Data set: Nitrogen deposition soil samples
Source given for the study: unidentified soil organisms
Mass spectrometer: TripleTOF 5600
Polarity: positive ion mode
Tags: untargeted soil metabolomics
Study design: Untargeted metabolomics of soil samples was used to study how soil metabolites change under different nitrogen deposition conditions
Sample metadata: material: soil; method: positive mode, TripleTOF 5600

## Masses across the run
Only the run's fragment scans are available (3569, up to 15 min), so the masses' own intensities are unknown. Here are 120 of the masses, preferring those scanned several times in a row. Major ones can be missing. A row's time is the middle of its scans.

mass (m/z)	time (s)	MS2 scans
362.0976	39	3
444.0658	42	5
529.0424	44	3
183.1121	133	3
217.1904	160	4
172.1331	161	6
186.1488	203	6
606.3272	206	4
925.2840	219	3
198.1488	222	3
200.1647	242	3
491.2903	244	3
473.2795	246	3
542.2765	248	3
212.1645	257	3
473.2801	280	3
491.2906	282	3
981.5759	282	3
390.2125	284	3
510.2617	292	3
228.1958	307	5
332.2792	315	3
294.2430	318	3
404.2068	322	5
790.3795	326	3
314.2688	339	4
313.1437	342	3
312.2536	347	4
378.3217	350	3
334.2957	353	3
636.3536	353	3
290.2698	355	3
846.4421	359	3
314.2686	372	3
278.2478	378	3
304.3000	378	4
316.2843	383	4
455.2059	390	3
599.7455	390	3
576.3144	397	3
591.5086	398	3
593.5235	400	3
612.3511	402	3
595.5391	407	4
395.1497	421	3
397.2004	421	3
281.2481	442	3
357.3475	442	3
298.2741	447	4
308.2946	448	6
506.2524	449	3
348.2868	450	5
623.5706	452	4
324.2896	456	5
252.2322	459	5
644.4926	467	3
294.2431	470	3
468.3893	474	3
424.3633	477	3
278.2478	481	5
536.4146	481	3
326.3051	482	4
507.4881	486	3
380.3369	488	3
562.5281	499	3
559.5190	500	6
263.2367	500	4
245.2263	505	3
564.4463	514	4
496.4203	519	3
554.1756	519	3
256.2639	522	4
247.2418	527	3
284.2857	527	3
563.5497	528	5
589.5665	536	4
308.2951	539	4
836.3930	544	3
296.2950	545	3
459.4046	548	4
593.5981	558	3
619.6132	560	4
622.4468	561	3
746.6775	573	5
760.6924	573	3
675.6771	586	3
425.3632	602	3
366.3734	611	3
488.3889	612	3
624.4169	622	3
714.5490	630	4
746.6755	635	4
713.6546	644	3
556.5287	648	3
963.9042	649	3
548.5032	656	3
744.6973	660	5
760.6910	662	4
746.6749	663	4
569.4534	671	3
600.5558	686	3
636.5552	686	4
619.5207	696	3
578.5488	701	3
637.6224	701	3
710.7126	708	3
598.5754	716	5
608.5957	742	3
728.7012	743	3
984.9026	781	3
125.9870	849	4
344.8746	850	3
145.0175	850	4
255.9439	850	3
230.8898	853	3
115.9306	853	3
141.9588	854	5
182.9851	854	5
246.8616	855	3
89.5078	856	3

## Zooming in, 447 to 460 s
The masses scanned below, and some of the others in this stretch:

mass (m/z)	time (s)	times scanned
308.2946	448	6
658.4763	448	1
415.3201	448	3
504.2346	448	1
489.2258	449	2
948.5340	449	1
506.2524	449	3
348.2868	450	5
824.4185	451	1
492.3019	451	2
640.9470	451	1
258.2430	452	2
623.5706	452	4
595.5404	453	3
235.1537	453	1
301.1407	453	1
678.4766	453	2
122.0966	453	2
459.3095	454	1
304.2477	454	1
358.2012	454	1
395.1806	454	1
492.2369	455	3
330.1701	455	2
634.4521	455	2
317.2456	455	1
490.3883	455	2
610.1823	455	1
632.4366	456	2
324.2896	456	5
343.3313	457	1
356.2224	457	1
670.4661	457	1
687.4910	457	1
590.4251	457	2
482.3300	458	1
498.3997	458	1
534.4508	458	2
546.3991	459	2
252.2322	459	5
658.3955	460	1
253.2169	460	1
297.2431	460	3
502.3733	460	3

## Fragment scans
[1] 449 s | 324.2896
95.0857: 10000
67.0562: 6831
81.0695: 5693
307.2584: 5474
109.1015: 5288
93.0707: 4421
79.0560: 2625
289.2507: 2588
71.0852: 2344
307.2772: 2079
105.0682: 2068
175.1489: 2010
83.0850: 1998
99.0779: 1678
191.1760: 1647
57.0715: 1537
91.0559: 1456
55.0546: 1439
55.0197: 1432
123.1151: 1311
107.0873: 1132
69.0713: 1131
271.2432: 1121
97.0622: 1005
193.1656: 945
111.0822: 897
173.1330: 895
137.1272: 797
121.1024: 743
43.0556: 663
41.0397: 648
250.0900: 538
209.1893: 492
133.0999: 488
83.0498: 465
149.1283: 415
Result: Likely formula C20H34O2 ([M+NH4]+, ion C20H38NO2+).
Peaks:
  41.0397 = C3H5+
  43.0556 = C3H7+
  55.0546 = C4H7+
  57.0715 = C4H9+
  69.0713 = C5H9+
  71.0852 = C5H11+
  81.0695 = C6H9+
  83.0498 = C5H7O+
  83.0850 = C6H11+
  93.0707 = C7H9+
  95.0857 = C7H11+
  105.0682 = C8H9+
  109.1015 = C8H13+
  121.1024 = C9H13+
  123.1151 = C9H15+
  133.0999 = C10H13+
  173.1330 = C13H17+
  175.1489 = C13H19+
  209.1893 = C14H25O+
  271.2432 = C20H31+ loss of 2 H2O + NH3
  289.2507 = C20H33O+ loss of H2O + NH3

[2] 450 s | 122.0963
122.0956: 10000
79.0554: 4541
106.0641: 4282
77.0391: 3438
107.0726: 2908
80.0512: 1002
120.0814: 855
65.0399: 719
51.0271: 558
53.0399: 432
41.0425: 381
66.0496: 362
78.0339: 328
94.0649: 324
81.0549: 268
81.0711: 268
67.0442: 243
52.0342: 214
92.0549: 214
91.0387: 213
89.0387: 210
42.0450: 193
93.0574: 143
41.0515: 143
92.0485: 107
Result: Likely formula C8H11N ([M+H]+, ion C8H12N+).
Peaks:
  53.0399 = C4H5+ loss of C4H7N
  65.0399 = C5H5+ loss of C3H7N
  77.0391 = C6H5+ loss of C2H7N
  78.0339 = C5H4N+ loss of C3H8
  79.0554 = C6H7+ loss of C2H5N
  81.0711 = C6H9+ loss of C2H3N
  94.0649 = C6H8N+ loss of C2H4
  106.0641 = C7H8N+ loss of CH4
  122.0956 = C8H12N+ (precursor)
Possible structures for C8H11N [M+H]+ (probability):
  2,4,6-Trimethylpyridine, Cc1cc(C)nc(C)c1 (0.10)
  3,5-Xylidine, Cc1cc(C)cc(N)c1 (0.04)
  2,3-Xylidine, Cc1cccc(N)c1C (0.03)
  2,4-Dimethylaniline, Cc1ccc(N)c(C)c1 (0.03)
  not listed (0.80)

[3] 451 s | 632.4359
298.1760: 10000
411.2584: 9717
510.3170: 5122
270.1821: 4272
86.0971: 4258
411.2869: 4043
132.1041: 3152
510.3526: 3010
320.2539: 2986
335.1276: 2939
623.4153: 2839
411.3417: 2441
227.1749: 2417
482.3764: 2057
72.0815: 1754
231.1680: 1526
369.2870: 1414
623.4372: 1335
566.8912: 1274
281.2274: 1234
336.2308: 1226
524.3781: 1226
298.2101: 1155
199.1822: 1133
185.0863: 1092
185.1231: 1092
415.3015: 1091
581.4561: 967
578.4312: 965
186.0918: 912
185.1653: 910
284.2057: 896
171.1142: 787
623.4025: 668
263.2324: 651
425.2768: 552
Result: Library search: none. Formula: undetermined. By mass alone: 86.0971 C5H12N+, 72.0815 C4H10N+. Often a marker: 86.0971 (leucine or isoleucine immonium); isomers are possible.

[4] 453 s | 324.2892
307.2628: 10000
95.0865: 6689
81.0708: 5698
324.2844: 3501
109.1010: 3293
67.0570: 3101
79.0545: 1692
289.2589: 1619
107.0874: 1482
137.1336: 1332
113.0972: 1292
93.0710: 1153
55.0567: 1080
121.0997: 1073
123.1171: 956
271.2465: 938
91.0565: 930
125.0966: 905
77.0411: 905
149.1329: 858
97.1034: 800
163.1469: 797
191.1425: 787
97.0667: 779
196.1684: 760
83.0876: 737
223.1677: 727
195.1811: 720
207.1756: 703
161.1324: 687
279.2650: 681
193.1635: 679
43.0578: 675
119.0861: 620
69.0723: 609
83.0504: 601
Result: Likely formula C20H34O2 ([M+NH4]+, ion C20H38NO2+).
Peaks:
  79.0545 = C6H7+
  81.0708 = C6H9+
  83.0504 = C5H7O+
  93.0710 = C7H9+
  95.0865 = C7H11+
  109.1010 = C8H13+
  113.0972 = C7H13O+
  119.0861 = C9H11+
  121.0997 = C9H13+
  123.1171 = C9H15+
  125.0966 = C8H13O+
  137.1336 = C10H17+
  149.1329 = C11H17+
  161.1324 = C12H17+
  163.1469 = C12H19+
  196.1684 = C12H22NO+
  207.1756 = C14H23O+
  223.1677 = C14H23O2+
  279.2650 = C19H35O+ loss of CH3NO
  307.2628 = C20H35O2+ loss of NH3

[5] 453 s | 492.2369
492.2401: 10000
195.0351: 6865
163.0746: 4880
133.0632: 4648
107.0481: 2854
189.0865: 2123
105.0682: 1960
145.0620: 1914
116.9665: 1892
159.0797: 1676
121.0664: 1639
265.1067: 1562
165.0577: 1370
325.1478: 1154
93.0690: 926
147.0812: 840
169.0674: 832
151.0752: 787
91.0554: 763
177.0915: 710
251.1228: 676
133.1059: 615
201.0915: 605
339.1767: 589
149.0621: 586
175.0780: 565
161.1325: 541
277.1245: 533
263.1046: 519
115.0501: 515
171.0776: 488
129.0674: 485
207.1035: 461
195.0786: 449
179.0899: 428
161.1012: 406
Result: Likely formula C29H30O6 ([M+NH4]+, ion C29H34NO6+).
Peaks:
  91.0554 = C7H7+
  93.0690 = C7H9+
  105.0682 = C8H9+
  107.0481 = C7H7O+
  133.0632 = C9H9O+
  147.0812 = C10H11O+
  151.0752 = C9H11O2+
  159.0797 = C11H11O+
  161.1325 = C12H17+
  163.0746 = C10H11O2+
  177.0915 = C11H13O2+
  179.0899 = C7H15O5+
  195.0786 = C14H11O+
  201.0915 = C13H13O2+
  263.1046 = C18H15O2+
  265.1067 = C14H17O5+
  277.1245 = C19H17O2+
  492.2401 = C29H34NO6+ (precursor)

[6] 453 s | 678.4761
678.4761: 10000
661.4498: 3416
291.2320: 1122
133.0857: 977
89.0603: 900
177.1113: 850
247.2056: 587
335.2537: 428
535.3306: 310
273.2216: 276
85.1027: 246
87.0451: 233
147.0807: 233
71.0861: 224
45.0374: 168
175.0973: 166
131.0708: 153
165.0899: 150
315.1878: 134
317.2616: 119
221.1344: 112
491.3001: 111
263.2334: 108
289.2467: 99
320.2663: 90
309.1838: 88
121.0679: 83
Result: Best ion formula, uncertain: C35H68NO11+. This scan alone may not settle the call.
Peaks:
  71.0861 = C5H11+
  85.1027 = C6H13+
  87.0451 = C4H7O2+
  89.0603 = C4H9O2+
  131.0708 = C6H11O3+
  133.0857 = C6H13O3+
  147.0807 = C10H11O+
  165.0899 = C10H13O2+
  175.0973 = C8H15O4+
  177.1113 = C8H17O4+
  247.2056 = C17H27O+
  273.2216 = C19H29O+
  291.2320 = C19H31O2+
  661.4498 = C35H65O11+ loss of NH3
  678.4761 = C35H68NO11+ (precursor)
Possible structures for C35H64O11 [M+NH4]+ (probability):
  CCCCCCCCCc1ccc(OCCOCCOCCOCCOCCOCCOCCOCCOCCOCCO)cc1 (0.31)
  CCCCCCCCCc1ccccc1OCCOCCOCCOCCOCCOCCOCCOCCOCCOCCO (0.06)
  CC(C)CCCCCCc1ccc(OCCOCCOCCOCCOCCOCCOCCOCCOCCOCCO)cc1 (0.06)
  not listed (0.57)

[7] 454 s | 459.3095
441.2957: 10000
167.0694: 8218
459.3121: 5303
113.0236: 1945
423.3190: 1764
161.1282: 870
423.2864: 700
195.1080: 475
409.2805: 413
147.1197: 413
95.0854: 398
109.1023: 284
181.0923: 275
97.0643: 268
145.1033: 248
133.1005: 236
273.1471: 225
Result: Tentatively C=C1CCC2C(C)(CC(O)C=C(C)C)C(O)CCC2(C)C1Cc1c(OC)oc(C)c(C)c1=O or a related isomer (C28H42O5, [M+H]+).
Peaks:
  113.0236 = C5H5O3+
  167.0694 = C9H11O3+
  423.2864 = C28H39O3+ loss of 2 H2O
  441.2957 = C28H41O4+ loss of H2O
  459.3121 = C28H43O5+ (precursor)
Possible structures for C28H42O5 [M+H]+ (probability):
  C=C1CCC2C(C)(CC(O)C=C(C)C)C(O)CCC2(C)C1Cc1c(OC)oc(C)c(C)c1=O (0.08)
  candelalide C, C=C1CCC2C3(C)CCC(C(C)(C)O)OC3CCC2(C)C1Cc1c(OC)oc(C)c(C)c1=O (0.06)
  not listed (0.86)

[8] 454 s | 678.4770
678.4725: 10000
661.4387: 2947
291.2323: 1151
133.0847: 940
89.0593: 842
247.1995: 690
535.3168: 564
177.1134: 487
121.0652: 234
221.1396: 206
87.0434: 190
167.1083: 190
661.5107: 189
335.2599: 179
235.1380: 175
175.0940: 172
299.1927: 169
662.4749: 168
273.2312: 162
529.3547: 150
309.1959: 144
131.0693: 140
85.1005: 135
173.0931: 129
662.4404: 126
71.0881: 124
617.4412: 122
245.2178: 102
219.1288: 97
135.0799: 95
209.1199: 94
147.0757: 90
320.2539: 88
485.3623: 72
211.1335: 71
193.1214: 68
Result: Best ion formula, uncertain: C35H68NO11+.

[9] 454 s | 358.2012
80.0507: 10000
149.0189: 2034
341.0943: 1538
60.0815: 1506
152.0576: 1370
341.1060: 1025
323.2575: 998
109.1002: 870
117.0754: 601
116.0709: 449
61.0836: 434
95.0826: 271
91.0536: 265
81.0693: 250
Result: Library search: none. Formula: undetermined. By mass alone: 80.0507 C5H6N+, 60.0815 C3H10N+.

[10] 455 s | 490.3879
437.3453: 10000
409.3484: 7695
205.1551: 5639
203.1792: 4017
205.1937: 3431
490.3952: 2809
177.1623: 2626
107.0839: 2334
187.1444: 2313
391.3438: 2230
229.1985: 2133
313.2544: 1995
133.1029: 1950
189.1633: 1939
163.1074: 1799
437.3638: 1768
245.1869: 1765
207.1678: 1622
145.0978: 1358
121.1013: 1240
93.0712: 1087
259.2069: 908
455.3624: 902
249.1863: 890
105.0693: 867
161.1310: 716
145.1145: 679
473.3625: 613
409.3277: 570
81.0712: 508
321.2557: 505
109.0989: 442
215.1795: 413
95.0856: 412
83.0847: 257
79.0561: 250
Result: Ion formula C30H52NO4+; adduct and structure open. Likely class: Prenol lipids.
Peaks:
  81.0712 = C6H9+
  93.0712 = C7H9+
  95.0856 = C7H11+
  105.0693 = C8H9+
  107.0839 = C8H11+
  121.1013 = C9H13+
  161.1310 = C12H17+
  177.1623 = C13H21+
  189.1633 = C14H21+
  203.1792 = C15H23+
  205.1937 = C15H25+
  215.1795 = C16H23+
  249.1863 = C16H25O2+
  259.2069 = C18H27O+
  313.2544 = C22H33O+
  409.3277 = C25H45O4+ loss of C5H7N
  409.3484 = C29H45O+
  437.3453 = C30H45O2+ loss of 2 H2O + NH3
  437.3638 = C27H49O4+ loss of C3H3N
  473.3625 = C30H49O4+ loss of NH3

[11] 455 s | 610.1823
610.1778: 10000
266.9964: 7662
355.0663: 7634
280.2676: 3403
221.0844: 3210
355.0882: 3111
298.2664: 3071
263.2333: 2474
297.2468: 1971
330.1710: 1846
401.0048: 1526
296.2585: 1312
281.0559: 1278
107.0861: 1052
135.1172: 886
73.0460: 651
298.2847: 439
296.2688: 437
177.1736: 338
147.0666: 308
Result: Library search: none. Formula: undetermined. By mass alone: 135.1172 C10H15+, 107.0861 C8H11+.

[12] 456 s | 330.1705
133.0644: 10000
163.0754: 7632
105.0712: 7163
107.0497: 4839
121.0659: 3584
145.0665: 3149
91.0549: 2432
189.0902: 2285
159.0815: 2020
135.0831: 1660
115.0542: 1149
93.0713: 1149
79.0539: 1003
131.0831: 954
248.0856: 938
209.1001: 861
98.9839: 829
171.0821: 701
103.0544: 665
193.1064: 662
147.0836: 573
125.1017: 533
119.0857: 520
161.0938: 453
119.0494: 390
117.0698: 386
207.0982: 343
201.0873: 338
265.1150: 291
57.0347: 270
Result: Tentatively c1cc(OCC2CO2)ccc1Cc1ccc(OCC2CO2)cc1 or a related isomer (C19H20O4, [M+NH4]+). Likely class: Benzene and substituted derivatives.
Peaks:
  79.0539 = C6H7+
  91.0549 = C7H7+
  93.0713 = C7H9+
  103.0544 = C8H7+
  105.0712 = C8H9+
  107.0497 = C7H7O+
  115.0542 = C9H7+
  119.0857 = C9H11+
  121.0659 = C8H9O+
  133.0644 = C9H9O+
  159.0815 = C11H11O+
  163.0754 = C10H11O2+
  189.0902 = C12H13O2+
Possible structures for C19H20O4 [M+NH4]+ (probability):
  c1cc(OCC2CO2)ccc1Cc1ccc(OCC2CO2)cc1 (0.31)
  c1ccc(OCC2CO2)c(Cc2ccccc2OCC2CO2)c1 (0.12)
  c1ccc(OCC2CO2)c(Cc2ccc(OCC3CO3)cc2)c1 (0.07)
  not listed (0.50)

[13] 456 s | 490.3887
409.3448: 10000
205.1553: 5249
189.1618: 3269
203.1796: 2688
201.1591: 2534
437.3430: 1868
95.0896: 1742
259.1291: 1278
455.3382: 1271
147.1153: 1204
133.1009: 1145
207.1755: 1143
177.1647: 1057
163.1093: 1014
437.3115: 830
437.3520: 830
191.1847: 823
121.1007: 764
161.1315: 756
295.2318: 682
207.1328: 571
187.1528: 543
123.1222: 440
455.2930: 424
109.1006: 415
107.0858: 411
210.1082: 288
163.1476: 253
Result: Likely Maslinic acid, CC1(C)CCC2(C(=O)O)CCC3(C)C(=CCC4C5(C)CC(O)C(O)C(C)(C)C5CCC43C)C2C1 or a close isomer (C30H48O4, [M+NH4]+). Likely class: Prenol lipids.
Peaks:
  107.0858 = C8H11+
  109.1006 = C8H13+
  121.1007 = C9H13+
  133.1009 = C10H13+
  147.1153 = C11H15+
  161.1315 = C12H17+
  177.1647 = C13H21+
  189.1618 = C14H21+
  203.1796 = C15H23+
  207.1755 = C14H23O+
  409.3448 = C29H45O+
  437.3430 = C30H45O2+ loss of 2 H2O + NH3
Possible structures for C30H48O4 [M+NH4]+ (probability):
  Maslinic acid, CC1(C)CCC2(C(=O)O)CCC3(C)C(=CCC4C5(C)CC(O)C(O)C(C)(C)C5CCC43C)C2C1 (0.32)
  Corosolic acid, CC1CCC2(C(=O)O)CCC3(C)C(=CCC4C5(C)CC(O)C(O)C(C)(C)C5CCC43C)C2C1C (0.20)
  not listed (0.48)

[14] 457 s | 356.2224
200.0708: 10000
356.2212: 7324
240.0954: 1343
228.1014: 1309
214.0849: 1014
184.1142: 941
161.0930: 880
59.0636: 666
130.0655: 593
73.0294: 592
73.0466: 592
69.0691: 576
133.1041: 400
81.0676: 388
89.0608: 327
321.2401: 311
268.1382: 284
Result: Best ion formula, uncertain: C22H30NO3+.
Peaks:
  69.0691 = C5H9+
  73.0294 = C3H5O2+
  130.0655 = C9H8N+
  200.0708 = C12H10NO2+
  214.0849 = C13H12NO2+
  228.1014 = C14H14NO2+
  356.2212 = C22H30NO3+ (precursor)

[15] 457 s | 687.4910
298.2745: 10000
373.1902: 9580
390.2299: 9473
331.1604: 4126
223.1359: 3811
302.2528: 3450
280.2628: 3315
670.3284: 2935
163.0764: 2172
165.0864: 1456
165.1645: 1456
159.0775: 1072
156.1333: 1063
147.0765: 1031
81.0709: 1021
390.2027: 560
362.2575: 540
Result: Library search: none. Formula: undetermined. By mass alone: 165.1645 C12H21+, 81.0709 C6H9+.

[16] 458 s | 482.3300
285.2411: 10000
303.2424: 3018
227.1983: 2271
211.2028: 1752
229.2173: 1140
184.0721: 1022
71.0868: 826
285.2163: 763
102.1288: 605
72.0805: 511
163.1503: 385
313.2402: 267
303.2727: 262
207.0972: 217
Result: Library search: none. Formula: undetermined. By mass alone: 102.1288 C6H16N+, 72.0805 C4H10N+, 71.0868 C5H11+.

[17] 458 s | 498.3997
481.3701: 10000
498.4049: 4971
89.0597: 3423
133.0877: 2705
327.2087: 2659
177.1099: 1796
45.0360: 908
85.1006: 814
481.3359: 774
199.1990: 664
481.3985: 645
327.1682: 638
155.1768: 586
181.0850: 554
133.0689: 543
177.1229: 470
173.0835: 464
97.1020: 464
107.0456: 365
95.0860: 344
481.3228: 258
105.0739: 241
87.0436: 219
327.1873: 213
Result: Ion formula C25H56NO8+; adduct and structure open. This scan alone may not settle the call.
Peaks:
  85.1006 = C6H13+
  89.0597 = C4H9O2+
  97.1020 = C7H13+
  181.0850 = C10H13O3+
  481.3701 = C25H53O8+ loss of NH3
  498.4049 = C25H56NO8+ (precursor)

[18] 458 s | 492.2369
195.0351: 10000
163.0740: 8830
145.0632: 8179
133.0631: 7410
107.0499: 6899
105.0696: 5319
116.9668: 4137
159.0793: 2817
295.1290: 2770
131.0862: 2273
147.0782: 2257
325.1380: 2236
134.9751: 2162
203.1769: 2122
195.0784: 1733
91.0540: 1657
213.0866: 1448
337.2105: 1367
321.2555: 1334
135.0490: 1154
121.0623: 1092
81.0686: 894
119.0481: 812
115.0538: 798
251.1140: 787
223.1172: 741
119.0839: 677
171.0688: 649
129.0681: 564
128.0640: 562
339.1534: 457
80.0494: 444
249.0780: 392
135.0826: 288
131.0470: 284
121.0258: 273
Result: Likely formula C29H30O6 ([M+NH4]+, ion C29H34NO6+).
Peaks:
  81.0686 = C6H9+
  91.0540 = C7H7+
  105.0696 = C8H9+
  107.0499 = C7H7O+
  115.0538 = C9H7+
  119.0481 = C8H7O+
  119.0839 = C9H11+
  129.0681 = C10H9+
  131.0862 = C10H11+
  133.0631 = C9H9O+
  145.0632 = C10H9O+
  159.0793 = C11H11O+
  163.0740 = C10H11O2+
  195.0784 = C14H11O+
  223.1172 = C9H19O6+

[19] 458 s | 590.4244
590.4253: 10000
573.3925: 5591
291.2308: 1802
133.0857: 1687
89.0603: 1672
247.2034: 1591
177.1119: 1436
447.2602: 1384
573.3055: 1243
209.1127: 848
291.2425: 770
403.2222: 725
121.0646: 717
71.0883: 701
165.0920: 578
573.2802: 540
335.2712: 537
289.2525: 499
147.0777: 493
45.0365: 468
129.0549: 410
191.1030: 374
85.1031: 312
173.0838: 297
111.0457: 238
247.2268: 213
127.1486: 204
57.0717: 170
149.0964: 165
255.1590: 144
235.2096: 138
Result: Likely formula C31H56O9 ([M+NH4]+, ion C31H60NO9+).
Peaks:
  121.0646 = C8H9O+
  129.0549 = C6H9O3+
  165.0920 = C10H13O2+
  247.2034 = C17H27O+
  289.2525 = C20H33O+
  291.2308 = C19H31O2+
  447.2602 = C22H39O9+
  590.4253 = C31H60NO9+ (precursor)
Possible structures for C31H56O9 [M+NH4]+ (probability):
  CCCCCCC(C)(C)c1ccc(OCCOCCOCCOCCOCCOCCOCCOCCO)cc1 (0.19)
  CCCCCCCCCc1ccc(OCCOCCOCCOCCOCCOCCOCCOCCO)cc1 (0.18)
  not listed (0.63)

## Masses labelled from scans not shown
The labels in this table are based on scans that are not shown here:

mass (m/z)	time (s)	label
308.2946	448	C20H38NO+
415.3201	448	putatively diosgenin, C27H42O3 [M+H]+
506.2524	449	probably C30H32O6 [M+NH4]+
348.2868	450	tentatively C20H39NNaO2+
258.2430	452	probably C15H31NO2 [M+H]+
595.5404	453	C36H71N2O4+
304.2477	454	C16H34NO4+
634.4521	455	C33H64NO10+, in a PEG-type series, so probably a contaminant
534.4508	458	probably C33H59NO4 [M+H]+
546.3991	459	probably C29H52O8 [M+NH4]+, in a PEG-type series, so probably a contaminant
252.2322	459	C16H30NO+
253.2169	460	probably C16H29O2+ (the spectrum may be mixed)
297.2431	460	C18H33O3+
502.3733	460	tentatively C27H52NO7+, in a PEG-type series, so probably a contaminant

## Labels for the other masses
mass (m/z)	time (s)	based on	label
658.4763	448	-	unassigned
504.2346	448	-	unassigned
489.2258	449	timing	probably [M+H]+ of the molecule that gives 506.2524 (C30H32O6)
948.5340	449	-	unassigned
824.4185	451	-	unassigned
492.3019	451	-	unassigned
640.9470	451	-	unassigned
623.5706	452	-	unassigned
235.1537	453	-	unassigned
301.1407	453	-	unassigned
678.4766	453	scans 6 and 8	tentatively C35H68NO11+, in a PEG-type series, so probably a contaminant
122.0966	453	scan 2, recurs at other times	probably C8H11N [M+H]+ (perhaps background, or a peak's tail)
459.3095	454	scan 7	tentatively C=C1CCC2C(C)(CC(O)C=C(C)C)C(O)CCC2(C)C1Cc1c(OC)oc(C)c(C)c1=O or an isomer, C28H42O5 [M+H]+
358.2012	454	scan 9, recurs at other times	unassigned (perhaps background, or a peak's tail)
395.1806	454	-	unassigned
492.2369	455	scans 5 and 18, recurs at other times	probably C29H30O6 [M+NH4]+ (perhaps background, or a peak's tail)
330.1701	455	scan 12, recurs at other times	tentatively c1cc(OCC2CO2)ccc1Cc1ccc(OCC2CO2)cc1 or an isomer, C19H20O4 [M+NH4]+, usually a lab contaminant (perhaps background, or a peak's tail)
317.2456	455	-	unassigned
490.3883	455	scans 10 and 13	likely Maslinic acid or an isomer, C30H48O4 [M+NH4]+
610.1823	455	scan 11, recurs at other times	unassigned (perhaps background, or a peak's tail)
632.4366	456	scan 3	unassigned
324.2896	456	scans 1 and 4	probably C20H34O2 [M+NH4]+
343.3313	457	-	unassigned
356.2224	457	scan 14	tentatively C22H30NO3+
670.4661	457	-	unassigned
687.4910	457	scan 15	unassigned
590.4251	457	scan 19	probably C31H56O9 [M+NH4]+, in a PEG-type series, so probably a contaminant
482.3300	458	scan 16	unassigned
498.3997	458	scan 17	probably C25H56NO8+
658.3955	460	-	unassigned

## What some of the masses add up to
- At 449 s, 2 masses probably come from one molecule, C30H32O6: 506.2524 [M+NH4]+ and 489.2258 [M+H]+.